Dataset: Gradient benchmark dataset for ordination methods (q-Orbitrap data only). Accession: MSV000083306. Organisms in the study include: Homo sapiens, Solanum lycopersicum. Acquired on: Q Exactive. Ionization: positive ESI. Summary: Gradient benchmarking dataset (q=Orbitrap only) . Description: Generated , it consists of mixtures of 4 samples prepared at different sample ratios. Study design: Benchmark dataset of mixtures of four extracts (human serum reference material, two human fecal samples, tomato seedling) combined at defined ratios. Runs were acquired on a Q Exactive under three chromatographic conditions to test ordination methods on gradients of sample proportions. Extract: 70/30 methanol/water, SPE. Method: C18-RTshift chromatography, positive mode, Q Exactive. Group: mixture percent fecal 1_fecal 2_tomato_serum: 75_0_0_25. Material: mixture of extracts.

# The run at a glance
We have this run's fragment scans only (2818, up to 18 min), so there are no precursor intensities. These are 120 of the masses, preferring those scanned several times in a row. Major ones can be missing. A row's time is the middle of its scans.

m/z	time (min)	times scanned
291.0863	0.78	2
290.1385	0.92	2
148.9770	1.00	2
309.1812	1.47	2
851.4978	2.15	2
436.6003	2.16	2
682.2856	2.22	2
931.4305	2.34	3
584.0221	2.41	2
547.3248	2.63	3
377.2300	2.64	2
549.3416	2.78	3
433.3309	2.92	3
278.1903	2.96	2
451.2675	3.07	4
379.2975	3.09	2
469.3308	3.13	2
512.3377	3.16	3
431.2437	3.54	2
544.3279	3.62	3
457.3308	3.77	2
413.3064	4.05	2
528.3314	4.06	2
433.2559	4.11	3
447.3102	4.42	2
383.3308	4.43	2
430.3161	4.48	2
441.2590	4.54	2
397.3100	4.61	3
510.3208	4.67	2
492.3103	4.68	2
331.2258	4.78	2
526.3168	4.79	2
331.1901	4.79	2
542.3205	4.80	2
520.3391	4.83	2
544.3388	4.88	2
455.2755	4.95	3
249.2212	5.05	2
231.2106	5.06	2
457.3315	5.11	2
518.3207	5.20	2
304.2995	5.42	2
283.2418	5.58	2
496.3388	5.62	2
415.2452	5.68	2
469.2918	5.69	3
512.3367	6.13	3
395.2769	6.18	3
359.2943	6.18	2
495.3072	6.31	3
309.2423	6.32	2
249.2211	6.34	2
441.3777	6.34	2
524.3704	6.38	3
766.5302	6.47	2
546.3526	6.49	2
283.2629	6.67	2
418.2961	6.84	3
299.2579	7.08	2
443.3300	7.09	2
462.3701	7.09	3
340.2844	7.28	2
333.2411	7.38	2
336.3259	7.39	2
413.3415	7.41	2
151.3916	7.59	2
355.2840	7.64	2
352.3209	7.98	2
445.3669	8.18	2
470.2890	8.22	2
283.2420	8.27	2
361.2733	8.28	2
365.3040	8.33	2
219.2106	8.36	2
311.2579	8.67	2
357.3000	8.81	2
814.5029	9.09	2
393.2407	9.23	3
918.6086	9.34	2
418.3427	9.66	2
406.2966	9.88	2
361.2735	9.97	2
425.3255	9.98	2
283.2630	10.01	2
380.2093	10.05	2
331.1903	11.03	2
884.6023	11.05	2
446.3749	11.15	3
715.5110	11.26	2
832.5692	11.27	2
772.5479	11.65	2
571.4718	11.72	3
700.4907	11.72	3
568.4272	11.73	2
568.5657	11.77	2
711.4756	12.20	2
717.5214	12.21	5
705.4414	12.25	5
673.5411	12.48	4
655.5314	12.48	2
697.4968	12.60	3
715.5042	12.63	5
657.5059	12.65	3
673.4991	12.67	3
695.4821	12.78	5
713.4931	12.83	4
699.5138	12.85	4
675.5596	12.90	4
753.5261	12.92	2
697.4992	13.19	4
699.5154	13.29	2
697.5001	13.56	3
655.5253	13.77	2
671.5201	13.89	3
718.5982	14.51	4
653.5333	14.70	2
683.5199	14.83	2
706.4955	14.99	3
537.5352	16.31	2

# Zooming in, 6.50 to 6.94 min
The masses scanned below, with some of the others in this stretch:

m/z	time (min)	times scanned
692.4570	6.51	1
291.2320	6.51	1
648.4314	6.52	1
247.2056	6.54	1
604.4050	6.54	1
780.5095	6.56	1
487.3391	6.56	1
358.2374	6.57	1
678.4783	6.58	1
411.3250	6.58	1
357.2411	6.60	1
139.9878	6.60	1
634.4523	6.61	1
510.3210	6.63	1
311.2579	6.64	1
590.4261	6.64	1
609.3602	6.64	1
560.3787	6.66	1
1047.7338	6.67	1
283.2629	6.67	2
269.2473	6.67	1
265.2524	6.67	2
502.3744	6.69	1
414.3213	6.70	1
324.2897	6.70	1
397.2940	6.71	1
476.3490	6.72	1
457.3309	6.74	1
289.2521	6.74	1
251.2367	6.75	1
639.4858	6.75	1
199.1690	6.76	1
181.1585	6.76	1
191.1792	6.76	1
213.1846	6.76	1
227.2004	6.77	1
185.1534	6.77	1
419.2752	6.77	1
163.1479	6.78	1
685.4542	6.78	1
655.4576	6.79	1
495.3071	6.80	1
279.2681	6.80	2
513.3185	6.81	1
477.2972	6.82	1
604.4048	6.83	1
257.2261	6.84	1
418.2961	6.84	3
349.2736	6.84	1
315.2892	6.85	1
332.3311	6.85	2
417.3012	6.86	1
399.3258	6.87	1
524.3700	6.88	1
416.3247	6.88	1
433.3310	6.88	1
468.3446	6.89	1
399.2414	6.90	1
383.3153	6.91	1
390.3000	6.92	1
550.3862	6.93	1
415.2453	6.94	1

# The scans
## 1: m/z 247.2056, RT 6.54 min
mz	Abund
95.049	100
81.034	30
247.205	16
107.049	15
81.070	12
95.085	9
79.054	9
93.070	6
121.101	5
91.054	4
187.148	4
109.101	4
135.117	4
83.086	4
Ion formula C17H27O+; adduct and structure open. Possibly formed in the source. Confidence 0.99.
Peaks: m/z 247.205 C17H27O+ precursor | m/z 107.049 C7H7O+ | m/z 95.085 C7H11+ | m/z 95.049 C6H7O+ | m/z 93.070 C7H9+ | m/z 91.054 C7H7+ | m/z 81.070 C6H9+ | m/z 81.034 C5H5O+ | m/z 79.054 C6H7+

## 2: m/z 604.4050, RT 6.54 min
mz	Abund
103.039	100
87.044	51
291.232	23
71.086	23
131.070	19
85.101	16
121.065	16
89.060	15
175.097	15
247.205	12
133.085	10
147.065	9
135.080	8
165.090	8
Tentatively CCCCCCCCCc1ccc(OCCOCCOCCOCCOCCOCCOCCOCC(=O)O)cc1 or a related isomer (C31H54O10, [M+NH4]+). Confidence 0.52. Class: Phenol ethers.
Peaks: m/z 291.232 C19H31O2+ | m/z 247.205 C17H27O+ | m/z 175.097 C8H15O4+ | m/z 165.090 C10H13O2+ | m/z 147.065 C6H11O4+ | m/z 135.080 C9H11O+ | m/z 131.070 C6H11O3+ | m/z 121.065 C8H9O+ | m/z 103.039 C4H7O3+ | m/z 89.060 C4H9O2+ | m/z 87.044 C4H7O2+ | m/z 85.101 C6H13+ | m/z 71.086 C5H11+
Candidates for C31H54O10 [M+NH4]+, with the chance of each: CCCCCCCCCc1ccc(OCCOCCOCCOCCOCCOCCOCCOCC(=O)O)cc1 28% | CCC(C)CCC(CC)c1ccc(OCCOCCOCCOCCOCCOCCOCCOCC(=O)O)cc1 5% | CCCCCCC(C)(C)c1ccc(OCCOCCOCCOCCOCCOCCOCCOCC(=O)O)cc1 (in silico) 3% | not listed 64%

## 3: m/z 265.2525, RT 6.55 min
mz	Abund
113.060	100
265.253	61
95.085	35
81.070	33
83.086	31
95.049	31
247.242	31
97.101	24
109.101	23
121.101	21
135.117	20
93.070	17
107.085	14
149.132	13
Ion formula C18H33O+; adduct and structure open. Confidence 1.00. Class: Fatty Acyls.
Peaks: m/z 265.253 C18H33O+ precursor | m/z 247.242 C18H31+ | m/z 149.132 C11H17+ | m/z 109.101 C8H13+ | m/z 107.085 C8H11+ | m/z 97.101 C7H13+ | m/z 95.085 C7H11+ | m/z 95.049 C6H7O+ | m/z 93.070 C7H9+ | m/z 83.086 C6H11+ | m/z 81.070 C6H9+

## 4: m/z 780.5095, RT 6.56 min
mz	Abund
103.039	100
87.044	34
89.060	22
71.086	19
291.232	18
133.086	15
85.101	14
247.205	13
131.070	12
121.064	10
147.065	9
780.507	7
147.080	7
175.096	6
Tentatively CCCCCCCCCc1ccc(OCCOCCOCCOCCOCCOCCOCCOCCOCCOCCOCCOCC(=O)O)cc1 or a related isomer (C39H70O14, [M+NH4]+). Confidence 0.53. Class: Phenol ethers.
Peaks: m/z 780.507 C39H74NO14+ precursor | m/z 291.232 C19H31O2+ | m/z 247.205 C17H27O+ | m/z 175.096 C8H15O4+ | m/z 147.080 C10H11O+ | m/z 147.065 C6H11O4+ | m/z 131.070 C6H11O3+ | m/z 121.064 C8H9O+ | m/z 103.039 C4H7O3+ | m/z 89.060 C4H9O2+ | m/z 87.044 C4H7O2+ | m/z 85.101 C6H13+ | m/z 71.086 C5H11+
Candidates for C39H70O14 [M+NH4]+, with the chance of each: CCCCCCCCCc1ccc(OCCOCCOCCOCCOCCOCCOCCOCCOCCOCCOCCOCC(=O)O)cc1 27% | CCC(C)CCC(CC)c1ccc(OCCOCCOCCOCCOCCOCCOCCOCCOCCOCCOCCOCC(=O)O)cc1 6% | not listed 67%

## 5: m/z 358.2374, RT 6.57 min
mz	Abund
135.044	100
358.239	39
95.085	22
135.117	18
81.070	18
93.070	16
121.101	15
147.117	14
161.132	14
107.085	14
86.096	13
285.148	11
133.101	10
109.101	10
Ion formula C22H32NO3+; adduct and structure open. Confidence 1.00. Class: Benzodioxoles.
Peaks: m/z 358.239 C22H32NO3+ precursor | m/z 285.148 C18H21O3+ | m/z 161.132 C12H17+ | m/z 147.117 C11H15+ | m/z 135.044 C8H7O2+ | m/z 109.101 C8H13+ | m/z 107.085 C8H11+ | m/z 95.085 C7H11+ | m/z 93.070 C7H9+ | m/z 86.096 C5H12N+ | m/z 81.070 C6H9+

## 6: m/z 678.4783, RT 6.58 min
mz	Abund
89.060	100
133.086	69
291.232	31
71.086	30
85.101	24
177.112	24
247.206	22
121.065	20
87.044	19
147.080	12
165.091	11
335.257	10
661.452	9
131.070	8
Tentatively CCCCCCCCCc1ccc(OCCOCCOCCOCCOCCOCCOCCOCCOCCOCCO)cc1 or a related isomer (C35H64O11, [M+NH4]+). Confidence 0.52. Class: Phenol ethers.
Peaks: m/z 661.452 C35H65O11+ | m/z 335.257 C21H35O3+ | m/z 291.232 C19H31O2+ | m/z 247.206 C17H27O+ | m/z 177.112 C8H17O4+ | m/z 165.091 C10H13O2+ | m/z 147.080 C10H11O+ | m/z 131.070 C6H11O3+ | m/z 121.065 C8H9O+ | m/z 89.060 C4H9O2+ | m/z 87.044 C4H7O2+ | m/z 85.101 C6H13+ | m/z 71.086 C5H11+
Candidates for C35H64O11 [M+NH4]+, with the chance of each: CCCCCCCCCc1ccc(OCCOCCOCCOCCOCCOCCOCCOCCOCCOCCO)cc1 12% | CCCCCCC(C)(C)c1ccc(OCCOCCOCCOCCOCCOCCOCCOCCOCCOCCO)cc1 12% | CC(C)CC(C)CC(C)c1ccc(OCCOCCOCCOCCOCCOCCOCCOCCOCCOCCO)cc1 6% | not listed 70%

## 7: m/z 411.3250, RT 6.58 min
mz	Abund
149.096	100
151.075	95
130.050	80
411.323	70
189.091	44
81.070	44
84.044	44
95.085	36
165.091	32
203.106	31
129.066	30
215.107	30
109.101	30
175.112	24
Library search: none. Formula: undetermined. Low-mass fragments fit 149.096 C10H13O+, 130.050 C5H8NO3+, 129.066 C5H9N2O2+, 109.101 C8H13+, 95.085 C7H11+, 84.044 C4H6NO+, 81.070 C6H9+.

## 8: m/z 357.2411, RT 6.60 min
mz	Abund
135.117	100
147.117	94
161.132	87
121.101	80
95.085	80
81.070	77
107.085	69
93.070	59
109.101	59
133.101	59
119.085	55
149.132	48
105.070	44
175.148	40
Tentative composition C21H34NaO3+. This ion alone may not settle the call. Confidence 0.58.
Peaks: m/z 175.148 C13H19+ | m/z 161.132 C12H17+ | m/z 149.132 C11H17+ | m/z 147.117 C11H15+ | m/z 119.085 C9H11+ | m/z 109.101 C8H13+ | m/z 107.085 C8H11+ | m/z 105.070 C8H9+ | m/z 95.085 C7H11+ | m/z 93.070 C7H9+ | m/z 81.070 C6H9+

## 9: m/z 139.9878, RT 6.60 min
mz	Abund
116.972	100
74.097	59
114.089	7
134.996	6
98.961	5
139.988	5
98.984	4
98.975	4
Reads as inorganic or metal-containing ion. This scan alone may not settle the call. Confidence 0.78.

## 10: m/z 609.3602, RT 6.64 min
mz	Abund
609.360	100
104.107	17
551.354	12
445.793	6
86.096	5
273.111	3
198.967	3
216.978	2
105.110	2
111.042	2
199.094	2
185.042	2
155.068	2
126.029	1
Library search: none. Formula: undetermined. Low-mass fragments fit 104.107 C5H14NO+, 86.096 C5H12N+.

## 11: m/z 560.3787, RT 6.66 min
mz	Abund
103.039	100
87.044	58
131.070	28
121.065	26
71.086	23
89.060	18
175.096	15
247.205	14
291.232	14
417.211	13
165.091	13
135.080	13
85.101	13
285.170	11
Tentatively CCCCCCCCCc1ccc(OCCOCCOCCOCCOCCOCCOCC(=O)O)cc1 or a related isomer (C29H50O9, [M+NH4]+). Confidence 0.52.
Peaks: m/z 417.211 C20H33O9+ | m/z 291.232 C19H31O2+ | m/z 285.170 C15H25O5+ | m/z 247.205 C17H27O+ | m/z 175.096 C8H15O4+ | m/z 165.091 C10H13O2+ | m/z 135.080 C9H11O+ | m/z 131.070 C6H11O3+ | m/z 121.065 C8H9O+ | m/z 103.039 C4H7O3+ | m/z 89.060 C4H9O2+ | m/z 87.044 C4H7O2+ | m/z 85.101 C6H13+ | m/z 71.086 C5H11+
Candidates for C29H50O9 [M+NH4]+, with the chance of each: CCCCCCCCCc1ccc(OCCOCCOCCOCCOCCOCCOCC(=O)O)cc1 21% | CCC(C)CCC(CC)c1ccc(OCCOCCOCCOCCOCCOCCOCC(=O)O)cc1 8% | not listed 71%

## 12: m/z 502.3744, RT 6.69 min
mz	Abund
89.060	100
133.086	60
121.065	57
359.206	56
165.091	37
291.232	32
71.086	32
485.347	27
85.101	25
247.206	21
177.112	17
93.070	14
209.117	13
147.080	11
C27H52NO7+; most likely C27H48O7 as [M+NH4]+. No structure assigned. Confidence 0.99. Class: Benzene and substituted derivatives.
Peaks: m/z 485.347 C27H49O7+ | m/z 359.206 C18H31O7+ | m/z 247.206 C17H27O+ | m/z 209.117 C12H17O3+ | m/z 165.091 C10H13O2+ | m/z 147.080 C10H11O+ | m/z 121.065 C8H9O+ | m/z 93.070 C7H9+ | m/z 85.101 C6H13+ | m/z 71.086 C5H11+
Candidates for C27H48O7 [M+NH4]+, with the chance of each: CCCCCCC(C)(C)c1ccc(OCCOCCOCCOCCOCCOCCO)cc1 21% | CCCCCCCCCc1ccc(OCCOCCOCCOCCOCCOCCO)cc1 14% | not listed 65%

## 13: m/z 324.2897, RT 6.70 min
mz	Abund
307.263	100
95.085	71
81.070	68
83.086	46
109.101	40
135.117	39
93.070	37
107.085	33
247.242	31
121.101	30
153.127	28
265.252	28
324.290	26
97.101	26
C20H38NO2+; most likely C20H34O2 as [M+NH4]+. No structure assigned. Confidence 0.81.
Peaks: m/z 324.290 C20H38NO2+ precursor | m/z 307.263 C20H35O2+ | m/z 265.252 C18H33O+ | m/z 247.242 C18H31+ | m/z 153.127 C10H17O+ | m/z 109.101 C8H13+ | m/z 107.085 C8H11+ | m/z 97.101 C7H13+ | m/z 95.085 C7H11+ | m/z 93.070 C7H9+ | m/z 83.086 C6H11+ | m/z 81.070 C6H9+

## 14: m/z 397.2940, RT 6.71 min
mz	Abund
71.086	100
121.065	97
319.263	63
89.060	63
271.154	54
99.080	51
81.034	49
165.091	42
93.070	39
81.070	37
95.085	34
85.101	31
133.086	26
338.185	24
C23H41O5+; most likely C23H40O5 as [M+H]+. No structure assigned. This scan alone may not settle the call. Confidence 0.88.
Peaks: m/z 319.263 C21H35O2+ | m/z 271.154 C14H23O5+ | m/z 165.091 C10H13O2+ | m/z 121.065 C8H9O+ | m/z 99.080 C6H11O+ | m/z 95.085 C7H11+ | m/z 93.070 C7H9+ | m/z 85.101 C6H13+ | m/z 81.070 C6H9+ | m/z 81.034 C5H5O+ | m/z 71.086 C5H11+
Candidates for C23H40O5 [M+H]+, with the chance of each: CCCCCCC(C)(C)c1ccc(OCCOCCOCCOCCO)cc1 14% | nonoxynol 4, CCCCCCCCCc1ccc(OCCOCCOCCOCCO)cc1 12% | not listed 74%

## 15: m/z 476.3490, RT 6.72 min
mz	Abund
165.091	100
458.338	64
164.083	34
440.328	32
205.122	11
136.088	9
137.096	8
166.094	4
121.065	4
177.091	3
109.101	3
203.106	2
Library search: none. Formula candidates: C27H46N3O4+ 0.80. The first would be C27H45N3O4 as [M+H]+. Assuming C27H46N3O4+: assigned product ions: 458.338 C27H44N3O3+, 440.328 C27H42N3O2+, 205.122 C13H17O2+, 165.091 C10H13O2+, 137.096 C9H13O+. Neutral losses: H2O to 458.338, 2 H2O to 440.328.

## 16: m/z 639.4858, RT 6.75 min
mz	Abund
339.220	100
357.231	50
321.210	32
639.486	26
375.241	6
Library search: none. Formula candidates: C36H68N2O5P+ 0.10.

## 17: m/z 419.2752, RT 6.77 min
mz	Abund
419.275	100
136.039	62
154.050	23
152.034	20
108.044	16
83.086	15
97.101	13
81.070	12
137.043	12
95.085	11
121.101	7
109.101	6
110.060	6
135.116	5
Comes out with scan 14, and together they fit one molecule, C23H40O5, as [M+H]+ there and [M+Na]+ here. Going by this scan only: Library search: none. Formula: undetermined. Low-mass fragments fit 154.050 C7H8NO3+, 110.060 C6H8NO+, 109.101 C8H13+, 108.044 C6H6NO+, 97.101 C7H13+, 95.085 C7H11+, 83.086 C6H11+, 81.070 C6H9+.

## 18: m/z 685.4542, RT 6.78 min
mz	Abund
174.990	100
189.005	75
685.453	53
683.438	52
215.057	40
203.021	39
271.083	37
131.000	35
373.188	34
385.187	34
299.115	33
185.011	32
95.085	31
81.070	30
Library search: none. Formula candidates: C36H66N2O8P+ 0.11. Low-mass fragments fit 95.085 C7H11+, 81.070 C6H9+.

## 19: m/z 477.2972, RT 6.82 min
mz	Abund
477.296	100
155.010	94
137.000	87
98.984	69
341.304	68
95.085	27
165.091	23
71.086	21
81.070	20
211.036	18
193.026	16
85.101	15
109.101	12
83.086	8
Probably LPG 18:0, C24H49O9P, as [M+H-2H2O]+. Confidence 0.79.
Peaks: m/z 477.296 C24H46O7P+ precursor | m/z 341.304 C21H41O3+ | m/z 211.036 C6H12O6P+ | m/z 193.026 C6H10O5P+ | m/z 165.091 C10H13O2+ | m/z 155.010 C3H8O5P+ | m/z 137.000 C3H6O4P+ | m/z 109.101 C8H13+ | m/z 98.984 H4O4P+ | m/z 95.085 C7H11+ | m/z 85.101 C6H13+ | m/z 83.086 C6H11+ | m/z 81.070 C6H9+ | m/z 71.086 C5H11+

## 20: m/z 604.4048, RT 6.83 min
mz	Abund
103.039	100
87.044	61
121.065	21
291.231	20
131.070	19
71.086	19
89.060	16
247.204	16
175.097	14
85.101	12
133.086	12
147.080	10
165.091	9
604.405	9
Tentatively CCCCCCCCCc1ccc(OCCOCCOCCOCCOCCOCCOCCOCC(=O)O)cc1 or a related isomer (C31H54O10, [M+NH4]+). Confidence 0.52. Class: Phenol ethers.
Peaks: m/z 604.405 C31H58NO10+ precursor | m/z 291.231 C19H31O2+ | m/z 175.097 C8H15O4+ | m/z 165.091 C10H13O2+ | m/z 147.080 C10H11O+ | m/z 131.070 C6H11O3+ | m/z 121.065 C8H9O+ | m/z 103.039 C4H7O3+ | m/z 89.060 C4H9O2+ | m/z 87.044 C4H7O2+ | m/z 85.101 C6H13+ | m/z 71.086 C5H11+
Candidates for C31H54O10 [M+NH4]+, with the chance of each: CCCCCCCCCc1ccc(OCCOCCOCCOCCOCCOCCOCCOCC(=O)O)cc1 28% | CCC(C)CCC(CC)c1ccc(OCCOCCOCCOCCOCCOCCOCCOCC(=O)O)cc1 5% | CCCCCCC(C)(C)c1ccc(OCCOCCOCCOCCOCCOCCOCCOCC(=O)O)cc1 (in silico) 3% | not listed 64%

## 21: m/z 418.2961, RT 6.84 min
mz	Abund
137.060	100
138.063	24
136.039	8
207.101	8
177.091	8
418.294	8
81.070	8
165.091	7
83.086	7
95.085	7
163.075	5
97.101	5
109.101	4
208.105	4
Tentative composition C25H40NO4+. This scan alone may not settle the call. Confidence 0.85.
Peaks: m/z 418.294 C25H40NO4+ precursor | m/z 207.101 C12H15O3+ | m/z 177.091 C11H13O2+ | m/z 165.091 C10H13O2+ | m/z 163.075 C10H11O2+ | m/z 137.060 C8H9O2+ | m/z 136.039 C7H6NO2+ | m/z 109.101 C8H13+ | m/z 97.101 C7H13+ | m/z 95.085 C7H11+ | m/z 83.086 C6H11+ | m/z 81.070 C6H9+

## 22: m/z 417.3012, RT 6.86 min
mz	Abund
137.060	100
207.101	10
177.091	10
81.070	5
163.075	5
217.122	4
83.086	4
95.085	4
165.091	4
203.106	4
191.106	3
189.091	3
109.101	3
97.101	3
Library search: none. Formula candidates: C26H41O4+ 0.43. Low-mass fragments fit 81.070 C6H9+.

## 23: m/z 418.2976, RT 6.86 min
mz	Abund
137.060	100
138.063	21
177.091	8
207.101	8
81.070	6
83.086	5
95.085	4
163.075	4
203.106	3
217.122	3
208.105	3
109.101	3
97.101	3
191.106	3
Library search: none. Formula candidates: C22H44NO4S+ 0.42. Low-mass fragments fit 81.070 C6H9+.

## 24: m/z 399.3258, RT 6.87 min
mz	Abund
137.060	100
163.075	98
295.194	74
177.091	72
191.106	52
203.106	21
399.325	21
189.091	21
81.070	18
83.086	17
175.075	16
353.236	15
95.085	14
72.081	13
C27H43O2+; most likely C27H42O2 as [M+H]+. No structure assigned. Confidence 0.72. Class: Prenol lipids.
Peaks: m/z 399.325 C27H43O2+ precursor | m/z 203.106 C13H15O2+ | m/z 191.106 C12H15O2+ | m/z 189.091 C12H13O2+ | m/z 177.091 C11H13O2+ | m/z 175.075 C11H11O2+ | m/z 163.075 C10H11O2+ | m/z 137.060 C8H9O2+ | m/z 95.085 C7H11+ | m/z 83.086 C6H11+ | m/z 81.070 C6H9+

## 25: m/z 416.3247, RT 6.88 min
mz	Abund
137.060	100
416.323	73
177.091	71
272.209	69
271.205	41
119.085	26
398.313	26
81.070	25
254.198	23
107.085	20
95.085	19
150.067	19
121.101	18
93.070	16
C27H43O3+; most likely C27H42O3 as [M+H]+. No structure assigned. What was isolated is the M+1 isotope of that ion. Confidence 0.70.

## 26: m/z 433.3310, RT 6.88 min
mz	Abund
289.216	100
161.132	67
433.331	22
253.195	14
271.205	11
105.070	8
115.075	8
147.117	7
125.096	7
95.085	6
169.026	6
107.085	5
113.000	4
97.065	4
C27H45O4+; most likely C27H44O4 as [M+H]+. No structure assigned. Confidence 0.99. Class: Prenol lipids.
Peaks: m/z 433.331 C27H45O4+ precursor | m/z 289.216 C19H29O2+ | m/z 271.205 C19H27O+ | m/z 161.132 C12H17+ | m/z 147.117 C11H15+ | m/z 125.096 C8H13O+ | m/z 115.075 C6H11O2+ | m/z 107.085 C8H11+ | m/z 105.070 C8H9+ | m/z 97.065 C6H9O+ | m/z 95.085 C7H11+
Candidates for C27H44O4 [M+H]+, with the chance of each: Gitogenin, CC1CCC2(OC1)OC1CC3C4CCC5CC(O)C(O)CC5(C)C4CCC3(C)C1C2C 19% | CC1CCC2(OC1)OC1CC3C4CCC5C(O)C(O)CCC5(C)C4CCC3(C)C1C2C 11% | Chlorogenin, CC1CCC2(OC1)OC1CC3C4CC(O)C5CC(O)CCC5(C)C4CCC3(C)C1C2C 7% | 5beta-spirostan-1beta,3alpha-diol, CC1CCC2(OC1)OC1CC3C4CCC5CC(O)CC(O)C5(C)C4CCC3(C)C1C2C 6% | CC1CCC2(OC1)OC1CC3C4CC(O)C5CCC(O)CC5(C)C4CCC3(C)C1C2C 5% | not listed 52%

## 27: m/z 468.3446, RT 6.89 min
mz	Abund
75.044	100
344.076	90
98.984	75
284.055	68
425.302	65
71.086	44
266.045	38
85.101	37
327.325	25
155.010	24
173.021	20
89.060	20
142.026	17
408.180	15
A weak lead: LPE O-18:0, C23H50NO6P, [M+H]+. Confidence 0.50.
Peaks: m/z 425.302 C21H46O6P+ | m/z 327.325 C21H43O2+ | m/z 173.021 C3H10O6P+ | m/z 155.010 C3H8O5P+ | m/z 142.026 C2H9NO4P+ | m/z 98.984 H4O4P+ | m/z 85.101 C6H13+ | m/z 75.044 C3H7O2+ | m/z 71.086 C5H11+

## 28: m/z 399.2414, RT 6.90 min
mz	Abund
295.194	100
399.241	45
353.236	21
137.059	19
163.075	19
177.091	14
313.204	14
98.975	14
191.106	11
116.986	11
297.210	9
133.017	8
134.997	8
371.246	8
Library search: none. Formula: undetermined. Neutral losses: CH2O2 to 353.236.

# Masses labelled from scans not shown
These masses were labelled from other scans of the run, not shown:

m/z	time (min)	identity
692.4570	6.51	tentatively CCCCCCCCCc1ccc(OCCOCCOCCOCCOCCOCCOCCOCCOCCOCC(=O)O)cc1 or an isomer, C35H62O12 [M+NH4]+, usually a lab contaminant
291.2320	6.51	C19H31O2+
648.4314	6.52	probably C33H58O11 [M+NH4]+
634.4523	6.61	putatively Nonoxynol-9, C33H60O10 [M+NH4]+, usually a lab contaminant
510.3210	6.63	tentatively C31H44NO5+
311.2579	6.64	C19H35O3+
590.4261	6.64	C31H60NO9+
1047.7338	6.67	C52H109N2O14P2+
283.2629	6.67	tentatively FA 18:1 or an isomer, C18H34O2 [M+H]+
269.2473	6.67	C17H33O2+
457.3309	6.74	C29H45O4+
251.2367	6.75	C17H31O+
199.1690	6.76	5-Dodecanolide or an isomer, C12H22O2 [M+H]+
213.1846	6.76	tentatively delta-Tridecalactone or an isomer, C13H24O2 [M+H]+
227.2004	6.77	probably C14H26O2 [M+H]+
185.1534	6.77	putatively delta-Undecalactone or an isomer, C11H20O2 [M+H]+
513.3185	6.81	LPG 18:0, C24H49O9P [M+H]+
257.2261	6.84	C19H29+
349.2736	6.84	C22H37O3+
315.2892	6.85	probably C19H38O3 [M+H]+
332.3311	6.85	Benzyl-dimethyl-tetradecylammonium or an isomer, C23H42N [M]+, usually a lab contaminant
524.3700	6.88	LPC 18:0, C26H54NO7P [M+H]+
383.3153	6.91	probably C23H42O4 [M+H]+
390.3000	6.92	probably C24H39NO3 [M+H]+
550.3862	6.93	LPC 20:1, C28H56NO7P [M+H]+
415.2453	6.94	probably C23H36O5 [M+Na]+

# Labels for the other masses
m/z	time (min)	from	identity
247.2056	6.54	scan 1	C17H27O+
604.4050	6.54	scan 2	tentatively CCCCCCCCCc1ccc(OCCOCCOCCOCCOCCOCCOCCOCC(=O)O)cc1 or an isomer, C31H54O10 [M+NH4]+, usually a lab contaminant
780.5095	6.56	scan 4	tentatively CCCCCCCCCc1ccc(OCCOCCOCCOCCOCCOCCOCCOCCOCCOCCOCCOCC(=O)O)cc1 or an isomer, C39H70O14 [M+NH4]+, usually a lab contaminant
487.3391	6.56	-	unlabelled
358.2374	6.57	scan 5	C22H32NO3+
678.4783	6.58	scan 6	tentatively CCCCCCCCCc1ccc(OCCOCCOCCOCCOCCOCCOCCOCCOCCOCCO)cc1 or an isomer, C35H64O11 [M+NH4]+, usually a lab contaminant
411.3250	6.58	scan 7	unlabelled
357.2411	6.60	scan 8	tentatively C21H34NaO3+
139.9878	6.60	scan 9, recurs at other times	probably an inorganic or metal-containing ion (perhaps background, or a peak's tail)
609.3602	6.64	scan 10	unlabelled
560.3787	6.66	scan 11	tentatively CCCCCCCCCc1ccc(OCCOCCOCCOCCOCCOCCOCC(=O)O)cc1 or an isomer, C29H50O9 [M+NH4]+, usually a lab contaminant
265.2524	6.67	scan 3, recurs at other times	C18H33O+ (perhaps background, or a peak's tail)
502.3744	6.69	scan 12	probably C27H48O7 [M+NH4]+
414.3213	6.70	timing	probably [M+NH4]+ of the molecule that gives 397.2940 (C23H40O5)
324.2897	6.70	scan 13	probably C20H34O2 [M+NH4]+
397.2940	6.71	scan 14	probably C23H40O5 [M+H]+
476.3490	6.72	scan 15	unlabelled
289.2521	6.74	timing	probably [M+H-H2O]+ of the molecule that gives 324.2897 (C20H34O2)
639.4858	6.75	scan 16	unlabelled
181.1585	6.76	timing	probably [M+H-H2O]+ of the molecule that gives 199.1690 (5-Dodecanolide or an isomer)
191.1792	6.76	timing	probably [M+H-2H2O]+ of the molecule that gives 227.2004 (C14H26O2)
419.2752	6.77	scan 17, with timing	probably [M+Na]+ of the molecule that gives 397.2940 (C23H40O5)
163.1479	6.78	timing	probably [M+H-2H2O]+ of the molecule that gives 199.1690 (5-Dodecanolide or an isomer)
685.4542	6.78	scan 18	unlabelled
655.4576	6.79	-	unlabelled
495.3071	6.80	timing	probably [M+H-H2O]+ of the molecule that gives 513.3185 (LPG 18:0)
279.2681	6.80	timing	probably [M+H-2H2O]+ of the molecule that gives 315.2892 (C19H38O3)
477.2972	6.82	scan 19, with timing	probably [M+H-2H2O]+ of the molecule that gives 513.3185 (LPG 18:0)
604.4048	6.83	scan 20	tentatively CCCCCCCCCc1ccc(OCCOCCOCCOCCOCCOCCOCCOCC(=O)O)cc1 or an isomer, C31H54O10 [M+NH4]+, usually a lab contaminant
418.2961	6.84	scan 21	tentatively C25H40NO4+
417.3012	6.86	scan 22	unlabelled
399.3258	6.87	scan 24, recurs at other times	probably C27H42O2 [M+H]+ (perhaps background, or a peak's tail)
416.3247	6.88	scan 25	perhaps an isotope peak of C27H43O3+
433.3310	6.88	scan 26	probably C27H44O4 [M+H]+
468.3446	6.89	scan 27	tentatively LPE O-18:0, C23H50NO6P [M+H]+
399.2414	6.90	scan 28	unlabelled

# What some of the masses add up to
- At 6.70 min, 2 masses probably come from one molecule, C20H34O2: 324.2897 [M+NH4]+ and 289.2521 [M+H-H2O]+.
- At 6.71 min, 3 masses probably come from one molecule, C23H40O5: 397.2940 [M+H]+, 419.2752 [M+Na]+ and 414.3213 [M+NH4]+.
- At 6.76 min, 3 masses probably come from one molecule, 5-Dodecanolide or an isomer (C12H22O2): 199.1690 [M+H]+, 181.1585 [M+H-H2O]+ and 163.1479 [M+H-2H2O]+.
- At 6.77 min, 2 masses probably come from one molecule, C14H26O2: 227.2004 [M+H]+ and 191.1792 [M+H-2H2O]+.
- At 6.81 min, 3 masses probably come from one molecule, LPG 18:0 (C24H49O9P): 513.3185 [M+H]+, 495.3071 [M+H-H2O]+ and 477.2972 [M+H-2H2O]+.
- At 6.85 min, 2 masses probably come from one molecule, C19H38O3: 315.2892 [M+H]+ and 279.2681 [M+H-2H2O]+.